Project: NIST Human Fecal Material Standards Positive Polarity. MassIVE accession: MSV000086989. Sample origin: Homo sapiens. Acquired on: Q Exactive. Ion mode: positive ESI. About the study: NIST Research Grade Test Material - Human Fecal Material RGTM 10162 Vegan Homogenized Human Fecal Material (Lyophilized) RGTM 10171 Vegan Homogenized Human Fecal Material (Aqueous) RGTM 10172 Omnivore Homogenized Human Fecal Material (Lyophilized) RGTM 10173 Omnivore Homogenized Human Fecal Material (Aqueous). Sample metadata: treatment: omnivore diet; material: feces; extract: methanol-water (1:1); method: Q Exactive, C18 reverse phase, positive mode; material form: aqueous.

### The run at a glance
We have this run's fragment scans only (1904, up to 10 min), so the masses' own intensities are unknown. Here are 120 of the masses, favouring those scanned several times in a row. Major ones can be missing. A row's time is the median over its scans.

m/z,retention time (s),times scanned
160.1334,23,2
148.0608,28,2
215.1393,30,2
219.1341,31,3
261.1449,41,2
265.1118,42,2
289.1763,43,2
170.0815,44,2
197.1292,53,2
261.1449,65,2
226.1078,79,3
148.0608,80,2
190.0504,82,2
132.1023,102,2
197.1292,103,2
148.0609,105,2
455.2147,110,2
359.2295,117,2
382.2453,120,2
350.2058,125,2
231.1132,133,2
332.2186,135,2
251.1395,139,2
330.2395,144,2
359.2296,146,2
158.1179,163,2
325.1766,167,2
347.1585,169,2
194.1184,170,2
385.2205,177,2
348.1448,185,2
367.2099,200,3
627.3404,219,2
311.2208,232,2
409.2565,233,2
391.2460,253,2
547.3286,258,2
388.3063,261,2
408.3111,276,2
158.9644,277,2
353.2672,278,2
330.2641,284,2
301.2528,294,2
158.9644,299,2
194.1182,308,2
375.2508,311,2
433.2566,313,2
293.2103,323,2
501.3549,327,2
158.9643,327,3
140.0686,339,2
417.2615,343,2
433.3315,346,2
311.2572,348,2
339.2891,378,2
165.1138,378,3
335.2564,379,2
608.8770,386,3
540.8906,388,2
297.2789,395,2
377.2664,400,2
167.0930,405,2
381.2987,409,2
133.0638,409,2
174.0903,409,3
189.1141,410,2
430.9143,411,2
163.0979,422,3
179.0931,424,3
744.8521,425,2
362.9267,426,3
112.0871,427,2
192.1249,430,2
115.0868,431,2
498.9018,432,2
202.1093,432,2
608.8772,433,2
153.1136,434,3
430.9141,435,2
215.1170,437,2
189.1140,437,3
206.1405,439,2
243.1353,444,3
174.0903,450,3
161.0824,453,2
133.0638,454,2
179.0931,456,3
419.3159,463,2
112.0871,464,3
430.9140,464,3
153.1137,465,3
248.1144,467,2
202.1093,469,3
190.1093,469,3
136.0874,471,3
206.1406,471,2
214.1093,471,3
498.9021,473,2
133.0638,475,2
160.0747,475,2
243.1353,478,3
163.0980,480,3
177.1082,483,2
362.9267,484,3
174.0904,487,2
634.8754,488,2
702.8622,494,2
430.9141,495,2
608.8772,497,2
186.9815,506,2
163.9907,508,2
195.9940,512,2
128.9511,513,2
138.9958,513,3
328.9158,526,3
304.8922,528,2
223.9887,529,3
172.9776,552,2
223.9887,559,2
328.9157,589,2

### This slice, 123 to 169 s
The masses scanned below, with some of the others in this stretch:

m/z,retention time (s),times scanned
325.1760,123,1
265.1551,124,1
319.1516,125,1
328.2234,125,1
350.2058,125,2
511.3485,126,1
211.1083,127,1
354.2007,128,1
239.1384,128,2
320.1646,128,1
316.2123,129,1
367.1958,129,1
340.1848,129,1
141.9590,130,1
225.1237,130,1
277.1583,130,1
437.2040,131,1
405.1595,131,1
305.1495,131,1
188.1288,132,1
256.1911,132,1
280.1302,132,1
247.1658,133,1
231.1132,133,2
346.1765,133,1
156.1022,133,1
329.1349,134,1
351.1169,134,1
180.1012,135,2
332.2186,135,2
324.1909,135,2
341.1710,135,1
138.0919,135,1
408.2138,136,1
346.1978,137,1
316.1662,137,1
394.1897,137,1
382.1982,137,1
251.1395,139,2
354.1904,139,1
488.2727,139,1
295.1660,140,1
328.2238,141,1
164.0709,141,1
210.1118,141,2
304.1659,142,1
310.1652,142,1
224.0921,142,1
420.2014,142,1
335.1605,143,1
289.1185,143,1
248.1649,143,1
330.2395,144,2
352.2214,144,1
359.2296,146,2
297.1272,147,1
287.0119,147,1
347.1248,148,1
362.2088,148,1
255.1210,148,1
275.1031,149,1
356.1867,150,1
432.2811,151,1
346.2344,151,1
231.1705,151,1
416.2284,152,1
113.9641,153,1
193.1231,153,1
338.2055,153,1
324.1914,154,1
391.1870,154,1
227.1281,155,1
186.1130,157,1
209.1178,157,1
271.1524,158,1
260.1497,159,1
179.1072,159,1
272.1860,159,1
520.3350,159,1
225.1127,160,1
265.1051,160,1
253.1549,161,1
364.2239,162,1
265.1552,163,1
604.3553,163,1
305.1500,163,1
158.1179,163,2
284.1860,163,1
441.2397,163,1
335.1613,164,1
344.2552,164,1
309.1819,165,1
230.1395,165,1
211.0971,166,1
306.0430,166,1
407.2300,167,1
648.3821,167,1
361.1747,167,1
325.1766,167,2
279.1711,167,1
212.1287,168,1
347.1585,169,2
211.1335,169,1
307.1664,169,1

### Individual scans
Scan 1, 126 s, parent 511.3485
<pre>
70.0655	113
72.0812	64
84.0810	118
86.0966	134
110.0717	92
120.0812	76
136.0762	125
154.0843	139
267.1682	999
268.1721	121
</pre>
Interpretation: Ion formula probably C24H48N4NaO6+. Another ion of the same compound would help confirm this. Estimated probability 0.69.

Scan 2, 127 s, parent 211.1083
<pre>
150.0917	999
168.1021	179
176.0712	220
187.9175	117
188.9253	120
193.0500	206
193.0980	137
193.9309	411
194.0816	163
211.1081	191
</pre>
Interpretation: Mass differences fit NH3 to 194.0816, H2O to 193.0980, H2O + NH3 to 176.0712, HNCO to 168.1021. Peaks explained: 194.0816 C10H12NO3+, 193.0980 C10H13N2O2+, 176.0712 C10H10NO2+, 168.1021 C9H14NO2+, 150.0917 C9H12NO+. Ion formula probably C10H15N2O3+. Estimated probability 0.83.

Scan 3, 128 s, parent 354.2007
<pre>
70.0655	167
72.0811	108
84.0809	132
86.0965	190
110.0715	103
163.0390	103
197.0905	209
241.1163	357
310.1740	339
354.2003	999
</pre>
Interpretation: Fragments: 310.1740 C13H25N3NaO4+, 241.1163 C9H18N2NaO4+, 197.0905 C7H14N2NaO3+, 86.0965 C5H12N+, 84.0809 C5H10N+, 70.0655 C4H8N+. Ion C15H29N3NaO5+, likely [M+Na]+ of C15H29N3O5; structure open. Estimated probability 0.92.

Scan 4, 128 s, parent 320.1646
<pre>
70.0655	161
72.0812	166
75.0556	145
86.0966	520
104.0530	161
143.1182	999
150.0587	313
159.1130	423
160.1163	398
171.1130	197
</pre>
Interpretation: Peaks explained: 159.1130 C7H15N2O2+, 143.1182 C7H15N2O+, 86.0966 C5H12N+. Ion C13H26N3O4S+, likely [M+H]+ of C13H25N3O4S; structure open. Estimated probability 0.98.
Possible structures for C13H25N3O4S [M+H]+ (probability): 0.18 Gly-Ile-Met, CCC(C)C(NC(=O)CN)C(=O)NC(CCSC)C(=O)O; 0.82 something else

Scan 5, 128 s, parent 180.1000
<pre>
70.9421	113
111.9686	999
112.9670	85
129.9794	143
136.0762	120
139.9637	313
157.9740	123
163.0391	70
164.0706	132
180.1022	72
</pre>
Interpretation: Composition C8H15NNaO2+; not identified further. Another ion of the same compound would help confirm this. Much of the strong signal is not assigned to this ion.

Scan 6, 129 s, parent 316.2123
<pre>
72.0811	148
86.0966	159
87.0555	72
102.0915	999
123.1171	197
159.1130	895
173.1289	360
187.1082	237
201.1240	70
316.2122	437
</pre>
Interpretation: Ion formula probably C16H30NO5+. The call may need more than this one scan. Estimated probability 0.81.
Possible structures for C16H29NO5 [M+H]+ (probability): 0.45 COC(=O)CCC(=O)OCCN1C(C)(C)CC(O)CC1(C)C; 0.07 C=C(CC(=O)OC)OOCCN1C(C)(C)CC(O)CC1(C)C; 0.48 something else

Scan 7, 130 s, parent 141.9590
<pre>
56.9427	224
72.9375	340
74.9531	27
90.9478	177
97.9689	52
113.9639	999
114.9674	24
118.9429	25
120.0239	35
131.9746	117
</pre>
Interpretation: Likely inorganic or metal-containing ion. Estimated probability 0.80.

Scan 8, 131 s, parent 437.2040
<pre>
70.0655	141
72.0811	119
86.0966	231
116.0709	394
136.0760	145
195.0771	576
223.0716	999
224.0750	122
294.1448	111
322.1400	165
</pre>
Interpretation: Ion formula probably C20H29N4O7+. The call may need more than this one scan. Estimated probability 0.67.
Possible structures for C20H28N4O7 [M+H]+ (probability): 0.06 CC(NC(=O)C(N)Cc1ccc(O)cc1)C(=O)N1CCCC1C(=O)NC(CO)C(=O)O (in silico); 0.04 CC(N)C(=O)NC(Cc1ccc(O)cc1)C(=O)N1CCCC1C(=O)NC(CO)C(=O)O (in silico); 0.90 something else

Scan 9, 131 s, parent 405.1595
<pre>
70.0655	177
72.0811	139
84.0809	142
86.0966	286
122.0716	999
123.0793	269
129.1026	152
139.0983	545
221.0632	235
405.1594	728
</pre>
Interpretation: Low-mass fragments fit 139.0983 C6H11N4+, 129.1026 C6H13N2O+, 122.0716 C6H8N3+, 86.0966 C5H12N+, 70.0655 C4H8N+. Commonly read as 86.0966 (leucine or isoleucine immonium), 70.0655 (proline immonium), though other structures fit. Candidate ion formulas, none certain: C19H25N4O4S+ 0.69. If right, neutral C19H24N4O4S, [M+H]+.

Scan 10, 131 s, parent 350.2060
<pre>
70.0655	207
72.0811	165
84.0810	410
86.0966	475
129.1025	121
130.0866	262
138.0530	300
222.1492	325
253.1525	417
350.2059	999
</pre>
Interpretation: Fragment formulas: 253.1525 C11H22N2NaO3+, 222.1492 C13H20NO2+, 138.0530 C5H9NNaO2+, 130.0866 C6H12NO2+, 86.0966 C5H12N+, 84.0810 C5H10N+. Ion C16H29N3NaO4+, likely [M+Na]+ of C16H29N3O4; structure open. Estimated probability 0.91.

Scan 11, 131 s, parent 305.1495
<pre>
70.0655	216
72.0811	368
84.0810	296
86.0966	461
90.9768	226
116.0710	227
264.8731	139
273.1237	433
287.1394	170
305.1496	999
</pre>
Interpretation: Mass differences fit H2O to 287.1394, CH4O to 273.1237. Fragments: 273.1237 C15H17N2O3+, 86.0966 C5H12N+, 84.0810 C5H10N+, 72.0811 C4H10N+. Ion formula probably C16H21N2O4+. Estimated probability 0.55.
Possible structures for C16H20N2O4 [M+H]+ (probability): 0.14 Tomaymycin, CC=C1CC2C(OC)Nc3cc(O)c(OC)cc3C(=O)N2C1; 0.86 something else

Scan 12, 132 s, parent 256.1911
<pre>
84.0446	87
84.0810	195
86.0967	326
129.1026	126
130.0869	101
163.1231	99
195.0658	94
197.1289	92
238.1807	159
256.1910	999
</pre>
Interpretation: Composition C14H26NO3+; not identified further. Estimated probability 0.94.

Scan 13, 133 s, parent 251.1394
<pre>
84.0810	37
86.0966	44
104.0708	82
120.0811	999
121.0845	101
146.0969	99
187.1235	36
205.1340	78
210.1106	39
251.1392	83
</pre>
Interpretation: Fragment formulas: 205.1340 C12H17N2O+, 120.0811 C8H10N+, 104.0708 C4H10NO2+, 86.0966 C5H12N+. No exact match. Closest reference: Phenylalanylvaline, CC(C)C(NC(=O)C(N)Cc1ccccc1)C(=O)O ([M+H]+ 265.1547), shifted by -14.0157 (-CH2). Likely C13H18N2O3, observed as [M+H]+. Reads as one CH2 fewer (demethylated form or lower homolog). The link is tentative.

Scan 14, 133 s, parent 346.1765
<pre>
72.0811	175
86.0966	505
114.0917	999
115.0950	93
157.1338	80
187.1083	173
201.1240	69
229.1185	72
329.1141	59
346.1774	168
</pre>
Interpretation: Peaks explained: 187.1083 C8H15N2O3+, 114.0917 C6H12NO+, 86.0966 C5H12N+, 72.0811 C4H10N+. Composition C18H24N3O4+; not identified further. Estimated probability 0.92.

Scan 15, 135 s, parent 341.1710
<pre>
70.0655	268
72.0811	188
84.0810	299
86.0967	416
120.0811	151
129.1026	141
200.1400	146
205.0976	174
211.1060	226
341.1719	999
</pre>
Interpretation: Assigned product ions: 86.0967 C5H12N+, 84.0810 C5H10N+. Ion C16H25N2O6+, likely [M+H]+ of C16H24N2O6; structure open. Estimated probability 0.75.

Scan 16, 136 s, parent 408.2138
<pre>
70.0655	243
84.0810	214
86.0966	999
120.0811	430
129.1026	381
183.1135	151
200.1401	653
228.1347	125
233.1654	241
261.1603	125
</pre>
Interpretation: Fragments: 200.1401 C9H18N3O2+, 86.0966 C5H12N+. Ion C20H30N3O6+, likely [M+H]+ of C20H29N3O6; structure open. Estimated probability 0.96. Class: Polypeptides.
Possible structures for C20H29N3O6 [M+H]+ (probability): 0.17 Ile-Phe-Glu, CCC(C)C(N)C(=O)NC(Cc1ccccc1)C(=O)NC(CCC(=O)O)C(=O)O; 0.12 Leu-Phe-Glu, CC(C)CC(N)C(=O)NC(Cc1ccccc1)C(=O)NC(CCC(=O)O)C(=O)O; 0.71 something else

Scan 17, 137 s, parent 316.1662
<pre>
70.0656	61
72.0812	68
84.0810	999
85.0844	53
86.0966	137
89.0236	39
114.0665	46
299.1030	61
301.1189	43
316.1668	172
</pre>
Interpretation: Ion formula probably C17H22N3O3+. Another ion of the same compound would help confirm this. Estimated probability 0.83.

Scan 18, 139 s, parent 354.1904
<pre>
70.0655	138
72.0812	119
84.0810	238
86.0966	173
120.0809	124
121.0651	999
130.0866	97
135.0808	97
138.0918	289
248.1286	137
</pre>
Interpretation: Ion C18H28NO6+, likely [M+H]+ of C18H27NO6; structure open. Estimated probability 0.92. Class: Phenols.

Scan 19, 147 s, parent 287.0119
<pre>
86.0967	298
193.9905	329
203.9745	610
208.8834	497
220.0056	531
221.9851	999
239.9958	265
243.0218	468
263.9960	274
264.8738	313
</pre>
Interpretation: Probably not a sample metabolite as such: iron adduct ion, FeC12H11N2O3+. Estimated probability 0.81.

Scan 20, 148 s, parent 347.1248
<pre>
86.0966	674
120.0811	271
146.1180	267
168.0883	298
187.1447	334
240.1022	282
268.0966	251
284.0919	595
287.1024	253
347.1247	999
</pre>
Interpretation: Candidate ion formulas, none certain: C17H19N2O6+ 0.83. If right, neutral C17H18N2O6, [M+H]+. If C17H19N2O6+: peaks explained: 284.0919 C16H14NO4+, 240.1022 C15H14NO2+, 86.0966 C5H12N+.

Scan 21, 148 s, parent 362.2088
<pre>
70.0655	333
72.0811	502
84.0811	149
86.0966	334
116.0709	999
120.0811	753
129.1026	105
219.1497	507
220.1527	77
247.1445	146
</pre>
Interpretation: Fragment formulas: 219.1497 C13H19N2O+, 120.0811 C8H10N+, 116.0709 C5H10NO2+. [M+H]+ of C19H27N3O4; a weak lead is Val-Phe-Pro, CC(C)C(N)C(=O)NC(Cc1ccccc1)C(=O)N1CCCC1C(=O)O or something close to it. Estimated probability 0.51. Class: Carboxylic acids and derivatives.
Possible structures for C19H27N3O4 [M+H]+ (probability): 0.43 Val-Phe-Pro, CC(C)C(N)C(=O)NC(Cc1ccccc1)C(=O)N1CCCC1C(=O)O; 0.57 something else

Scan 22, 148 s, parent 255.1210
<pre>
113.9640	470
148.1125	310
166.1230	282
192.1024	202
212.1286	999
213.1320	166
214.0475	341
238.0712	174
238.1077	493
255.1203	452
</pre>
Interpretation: Low-mass fragments fit 148.1125 C10H14N+.

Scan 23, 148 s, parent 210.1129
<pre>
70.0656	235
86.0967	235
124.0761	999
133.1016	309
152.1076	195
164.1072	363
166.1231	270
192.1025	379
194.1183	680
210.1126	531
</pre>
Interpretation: Mass differences fit H2O to 192.1025, CO2 to 166.1231, CH2O2 to 164.1072. Ion formula probably C11H16NO3+. This scan alone may not settle the call. Estimated probability 0.81.

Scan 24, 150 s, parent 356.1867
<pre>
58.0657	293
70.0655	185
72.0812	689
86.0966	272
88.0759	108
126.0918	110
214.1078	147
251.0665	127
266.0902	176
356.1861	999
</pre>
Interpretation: Fragment formulas: 86.0966 C5H12N+, 72.0812 C4H10N+, 58.0657 C3H8N+. Composition C21H26NO4+; not identified further. Estimated probability 0.97.

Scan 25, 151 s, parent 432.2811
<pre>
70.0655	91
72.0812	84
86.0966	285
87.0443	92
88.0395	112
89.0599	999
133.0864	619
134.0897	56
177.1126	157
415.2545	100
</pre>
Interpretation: Fragments: 133.0864 C6H13O3+, 89.0599 C4H9O2+. Composition C18H42NO10+; not identified further. Estimated probability 1.00.

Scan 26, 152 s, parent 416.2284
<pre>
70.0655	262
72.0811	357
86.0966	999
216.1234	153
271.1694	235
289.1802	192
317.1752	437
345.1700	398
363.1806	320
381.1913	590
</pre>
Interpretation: Assigned product ions: 381.1913 C20H29O7+, 317.1752 C19H25O4+. Composition C20H34NO8+; not identified further. Estimated probability 0.92.

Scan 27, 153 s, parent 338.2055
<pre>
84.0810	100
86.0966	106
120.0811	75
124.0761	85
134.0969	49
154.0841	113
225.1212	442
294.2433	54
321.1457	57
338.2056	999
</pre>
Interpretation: Assigned ions: 225.1212 C9H18N2NaO3+, 154.0841 C6H13NNaO2+, 86.0966 C5H12N+, 84.0810 C5H10N+. Ion C15H29N3NaO4+, likely [M+Na]+ of C15H29N3O4; structure open. Estimated probability 0.91.

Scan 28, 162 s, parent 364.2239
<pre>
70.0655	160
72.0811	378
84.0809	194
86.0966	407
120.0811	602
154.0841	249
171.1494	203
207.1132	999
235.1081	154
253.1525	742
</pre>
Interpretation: Peaks explained: 207.1132 C11H15N2O2+, 120.0811 C8H10N+. Ion C19H30N3O4+, likely [M+H]+ of C19H29N3O4; structure open. Estimated probability 0.95.
Possible structures for C19H29N3O4 [M+H]+ (probability): 0.11 Val-Val-Phe, CC(C)C(N)C(=O)NC(C(=O)NC(Cc1ccccc1)C(=O)O)C(C)C; 0.89 something else

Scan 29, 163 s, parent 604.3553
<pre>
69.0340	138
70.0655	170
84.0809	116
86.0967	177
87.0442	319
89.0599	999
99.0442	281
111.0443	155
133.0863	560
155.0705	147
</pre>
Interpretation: Assigned product ions: 133.0863 C6H13O3+, 89.0599 C4H9O2+, 87.0442 C4H7O2+. Ion C26H54NO14+, likely [M+NH4]+ of C26H50O14; structure open. Estimated probability 0.88.
Possible structures for C26H50O14 [M+NH4]+ (probability): 0.11 OCCOCCOCCOCCOCCOC1COC2C(OCCOCCOCCOCCOCCO)COC12 (in silico); 0.04 OCCOCCOCCOCCOCCOCCOC1COC2C(OCCOCCOCCOCCO)COC12 (in silico); 0.85 something else

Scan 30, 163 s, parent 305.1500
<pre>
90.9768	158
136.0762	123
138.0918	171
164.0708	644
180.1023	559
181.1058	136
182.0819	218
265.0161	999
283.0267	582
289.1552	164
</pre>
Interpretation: Ion formula probably C16H21N2O4+. This scan alone may not settle the call.

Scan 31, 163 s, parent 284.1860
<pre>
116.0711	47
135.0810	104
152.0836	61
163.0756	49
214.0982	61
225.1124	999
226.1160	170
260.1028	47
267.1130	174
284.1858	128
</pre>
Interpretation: Fragment formulas: 225.1124 C12H17O4+, 135.0810 C9H11O+, 116.0711 C5H10NO2+. Composition C15H26NO4+; not identified further. Estimated probability 0.93.

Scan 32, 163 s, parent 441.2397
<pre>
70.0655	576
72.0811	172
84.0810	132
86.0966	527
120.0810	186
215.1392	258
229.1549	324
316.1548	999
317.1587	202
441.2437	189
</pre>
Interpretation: Low-mass fragments fit 120.0810 C8H10N+, 86.0966 C5H12N+, 84.0810 C5H10N+, 72.0811 C4H10N+, 70.0655 C4H8N+. Commonly read as 120.0810 (phenylalanine immonium), 86.0966 (leucine or isoleucine immonium), 70.0655 (proline immonium), though other structures fit. Candidate ion formulas, none certain: C25H33N2O5+ 0.33.

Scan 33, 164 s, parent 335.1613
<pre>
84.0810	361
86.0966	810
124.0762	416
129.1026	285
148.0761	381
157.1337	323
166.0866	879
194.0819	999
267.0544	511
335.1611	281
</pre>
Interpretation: Ion formula probably C17H23N2O5+. Estimated probability 0.78.

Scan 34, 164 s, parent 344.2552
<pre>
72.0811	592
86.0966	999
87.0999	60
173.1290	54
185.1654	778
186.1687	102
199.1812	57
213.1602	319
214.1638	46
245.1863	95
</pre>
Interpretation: Ion C17H34N3O4+, likely [M+H]+ of C17H33N3O4; structure open. Estimated probability 0.99.
Possible structures for C17H33N3O4 [M+H]+ (probability): 0.06 Val-Ile-Ile, CCC(C)C(NC(=O)C(NC(=O)C(N)C(C)C)C(C)CC)C(=O)O; 0.04 Val-Ile-Leu, CCC(C)C(NC(=O)C(N)C(C)C)C(=O)NC(CC(C)C)C(=O)O; 0.03 Val-Leu-Ile, CCC(C)C(NC(=O)C(CC(C)C)NC(=O)C(N)C(C)C)C(=O)O; 0.87 something else

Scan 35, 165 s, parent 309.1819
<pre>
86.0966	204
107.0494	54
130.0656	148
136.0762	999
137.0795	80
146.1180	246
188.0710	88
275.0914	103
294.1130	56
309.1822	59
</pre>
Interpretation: Peaks explained: 146.1180 C7H16NO2+, 136.0762 C8H10NO+, 86.0966 C5H12N+. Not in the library, but it fragments like H-Tyr-Leu-OH (CC(C)CC(NC(=O)C(N)Cc1ccc(O)cc1)C(=O)O) offset by +14.0157 = +CH2. Likely C16H24N2O4, observed as [M+H]+. The link is tentative.

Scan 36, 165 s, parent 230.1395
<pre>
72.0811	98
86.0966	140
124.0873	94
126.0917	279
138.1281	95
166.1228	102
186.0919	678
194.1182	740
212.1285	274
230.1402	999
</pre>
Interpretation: Mass differences fit H2O to 212.1285, 2 H2O to 194.1182, CH2O2 + H2O to 166.1228. Ion C11H20NO4+, likely [M+H]+ of C11H19NO4; structure open. This scan alone may not settle the call. Estimated probability 0.79.

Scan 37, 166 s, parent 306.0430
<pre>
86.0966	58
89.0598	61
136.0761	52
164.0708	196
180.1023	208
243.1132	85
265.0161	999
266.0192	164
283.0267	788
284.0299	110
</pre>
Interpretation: Low-mass fragments fit 136.0761 C8H10NO+, 89.0598 C4H9O2+, 86.0966 C5H12N+.

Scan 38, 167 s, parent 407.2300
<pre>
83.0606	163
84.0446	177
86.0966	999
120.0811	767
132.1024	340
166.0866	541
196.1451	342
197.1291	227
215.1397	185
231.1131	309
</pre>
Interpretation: [M+H]+ of C20H30N4O5; a weak lead is Gln-Ile-Phe, CCC(C)C(NC(=O)C(N)CCC(N)=O)C(=O)NC(Cc1ccccc1)C(=O)O or something close to it. Estimated probability 0.52.
Possible structures for C20H30N4O5 [M+H]+ (probability): 0.26 Gln-Ile-Phe, CCC(C)C(NC(=O)C(N)CCC(N)=O)C(=O)NC(Cc1ccccc1)C(=O)O; 0.08 Gln-Leu-Phe, CC(C)CC(NC(=O)C(N)CCC(N)=O)C(=O)NC(Cc1ccccc1)C(=O)O; 0.66 something else

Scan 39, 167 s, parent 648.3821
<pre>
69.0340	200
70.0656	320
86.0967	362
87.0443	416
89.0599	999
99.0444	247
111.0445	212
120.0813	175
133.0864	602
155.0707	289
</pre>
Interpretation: Assigned ions: 133.0864 C6H13O3+, 89.0599 C4H9O2+, 87.0443 C4H7O2+. Ion formula probably C28H58NO15+. Estimated probability 0.88.

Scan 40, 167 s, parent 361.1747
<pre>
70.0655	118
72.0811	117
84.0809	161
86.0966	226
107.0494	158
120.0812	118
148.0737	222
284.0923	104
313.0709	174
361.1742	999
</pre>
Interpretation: Low-mass fragments fit 120.0812 C8H10N+, 107.0494 C7H7O+, 86.0966 C5H12N+, 84.0809 C5H10N+, 70.0655 C4H8N+. Commonly read as 120.0812 (phenylalanine immonium), 86.0966 (leucine or isoleucine immonium), 84.0809 (lysine or pipecolate immonium), though other structures fit.

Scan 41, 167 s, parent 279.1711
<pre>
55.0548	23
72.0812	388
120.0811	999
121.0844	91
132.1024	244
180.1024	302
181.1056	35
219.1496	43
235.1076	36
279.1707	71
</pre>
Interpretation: Assigned ions: 180.1024 C10H14NO2+, 120.0811 C8H10N+, 72.0812 C4H10N+. Ion C15H23N2O3+, likely [M+H]+ of C15H22N2O3; structure open. Estimated probability 0.99. Class: Carboxylic acids and derivatives.
Possible structures for C15H22N2O3 [M+H]+ (probability): 0.20 COC(=O)C(Cc1ccccc1)NC(=O)C(N)C(C)C; 0.80 something else

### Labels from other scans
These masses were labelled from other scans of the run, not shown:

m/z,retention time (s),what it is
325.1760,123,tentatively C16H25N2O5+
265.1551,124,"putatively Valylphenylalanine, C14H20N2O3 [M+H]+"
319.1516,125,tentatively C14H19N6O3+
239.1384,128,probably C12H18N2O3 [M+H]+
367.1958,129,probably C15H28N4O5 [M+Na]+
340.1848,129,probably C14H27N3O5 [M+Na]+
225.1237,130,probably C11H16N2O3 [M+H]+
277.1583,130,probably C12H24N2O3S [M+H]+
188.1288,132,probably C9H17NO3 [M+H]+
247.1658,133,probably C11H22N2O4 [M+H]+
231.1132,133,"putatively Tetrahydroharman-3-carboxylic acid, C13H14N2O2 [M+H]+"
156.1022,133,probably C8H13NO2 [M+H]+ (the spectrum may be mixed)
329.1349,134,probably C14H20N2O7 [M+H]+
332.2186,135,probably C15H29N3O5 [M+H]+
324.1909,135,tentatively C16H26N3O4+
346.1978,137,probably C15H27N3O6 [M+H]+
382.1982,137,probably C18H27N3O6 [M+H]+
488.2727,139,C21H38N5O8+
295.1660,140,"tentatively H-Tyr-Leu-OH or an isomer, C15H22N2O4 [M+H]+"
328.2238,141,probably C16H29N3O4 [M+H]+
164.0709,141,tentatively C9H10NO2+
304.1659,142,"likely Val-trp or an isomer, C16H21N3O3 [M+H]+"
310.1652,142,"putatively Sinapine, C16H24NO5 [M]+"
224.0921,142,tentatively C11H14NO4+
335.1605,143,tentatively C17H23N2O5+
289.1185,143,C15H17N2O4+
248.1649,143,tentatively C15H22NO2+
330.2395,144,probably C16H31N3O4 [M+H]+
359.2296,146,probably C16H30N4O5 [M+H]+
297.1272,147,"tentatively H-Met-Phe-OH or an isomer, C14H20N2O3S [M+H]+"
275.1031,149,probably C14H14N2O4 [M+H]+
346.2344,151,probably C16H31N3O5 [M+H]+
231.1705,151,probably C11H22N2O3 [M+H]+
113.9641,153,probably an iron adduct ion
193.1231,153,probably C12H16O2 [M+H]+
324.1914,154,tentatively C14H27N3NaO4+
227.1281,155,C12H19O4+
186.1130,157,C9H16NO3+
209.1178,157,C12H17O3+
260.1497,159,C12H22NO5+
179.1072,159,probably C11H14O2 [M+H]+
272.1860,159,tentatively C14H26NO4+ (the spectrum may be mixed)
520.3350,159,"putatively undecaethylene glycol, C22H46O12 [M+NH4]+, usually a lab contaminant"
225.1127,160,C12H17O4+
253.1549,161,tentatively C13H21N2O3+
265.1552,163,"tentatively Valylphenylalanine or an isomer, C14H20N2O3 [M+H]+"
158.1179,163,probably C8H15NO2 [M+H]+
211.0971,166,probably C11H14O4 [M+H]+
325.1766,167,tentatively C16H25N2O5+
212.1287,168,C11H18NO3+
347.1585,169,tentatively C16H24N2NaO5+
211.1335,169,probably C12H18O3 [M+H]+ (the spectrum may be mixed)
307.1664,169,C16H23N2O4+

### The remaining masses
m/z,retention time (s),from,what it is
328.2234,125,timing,probably [M+H]+ of the molecule that gives 350.2058 (C16H29N3O4)
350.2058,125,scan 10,probably C16H29N3O4 [M+Na]+
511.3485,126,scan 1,tentatively C24H48N4NaO6+
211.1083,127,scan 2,tentatively C10H15N2O3+
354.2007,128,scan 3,probably C15H29N3O5 [M+Na]+
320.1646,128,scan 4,probably C13H25N3O4S [M+H]+
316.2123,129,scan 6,tentatively C16H30NO5+
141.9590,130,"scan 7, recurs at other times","probably an inorganic or metal-containing ion (perhaps background, or a peak's tail)"
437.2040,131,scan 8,tentatively C20H29N4O7+
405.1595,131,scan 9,no label
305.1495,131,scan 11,tentatively C16H21N2O4+
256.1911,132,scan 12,C14H26NO3+
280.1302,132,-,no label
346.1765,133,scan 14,C18H24N3O4+
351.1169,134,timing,probably [M+Na]+ of the molecule that gives 329.1349 (C14H20N2O7)
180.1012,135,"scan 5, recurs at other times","probably C8H15NNaO2+ (the spectrum may be mixed) (perhaps background, or a peak's tail)"
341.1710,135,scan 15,probably C16H24N2O6 [M+H]+
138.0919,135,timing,probably [M+H-H2O]+ of the molecule that gives 156.1022 (C8H13NO2)
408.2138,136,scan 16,probably C20H29N3O6 [M+H]+
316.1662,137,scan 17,tentatively C17H22N3O3+
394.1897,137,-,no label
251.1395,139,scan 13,probably C13H18N2O3 [M+H]+
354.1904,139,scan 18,probably C18H27NO6 [M+H]+
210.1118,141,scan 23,tentatively C11H16NO3+
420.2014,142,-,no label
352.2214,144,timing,probably [M+Na]+ of the molecule that gives 330.2395 (C16H31N3O4)
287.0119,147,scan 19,probably an iron adduct ion
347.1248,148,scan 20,no label
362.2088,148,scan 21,"tentatively Val-Phe-Pro or an isomer, C19H27N3O4 [M+H]+"
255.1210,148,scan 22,no label
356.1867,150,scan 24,C21H26NO4+
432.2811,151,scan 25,C18H42NO10+
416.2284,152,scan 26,C20H34NO8+
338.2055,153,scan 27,probably C15H29N3O4 [M+Na]+
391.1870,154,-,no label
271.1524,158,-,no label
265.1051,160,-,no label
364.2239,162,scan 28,probably C19H29N3O4 [M+H]+
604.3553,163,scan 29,probably C26H50O14 [M+NH4]+
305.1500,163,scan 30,tentatively C16H21N2O4+
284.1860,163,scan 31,C15H26NO4+
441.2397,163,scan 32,no label
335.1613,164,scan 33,tentatively C17H23N2O5+
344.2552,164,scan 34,probably C17H33N3O4 [M+H]+
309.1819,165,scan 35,probably C16H24N2O4 [M+H]+
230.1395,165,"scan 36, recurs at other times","probably C11H19NO4 [M+H]+ (perhaps background, or a peak's tail)"
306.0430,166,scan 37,no label
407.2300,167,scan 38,"tentatively Gln-Ile-Phe or an isomer, C20H30N4O5 [M+H]+"
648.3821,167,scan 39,tentatively C28H58NO15+
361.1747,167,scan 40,no label
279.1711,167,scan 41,probably C15H22N2O3 [M+H]+

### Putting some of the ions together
- At 125 s, 2 masses probably come from one molecule, C16H29N3O4: 350.2058 [M+Na]+ and 328.2234 [M+H]+.
- At 133 s, 2 masses probably come from one molecule, C8H13NO2: 156.1022 [M+H]+ and 138.0919 [M+H-H2O]+.
- At 134 s, 2 masses probably come from one molecule, C14H20N2O7: 329.1349 [M+H]+ and 351.1169 [M+Na]+.
- At 144 s, 2 masses probably come from one molecule, C16H31N3O4: 330.2395 [M+H]+ and 352.2214 [M+Na]+.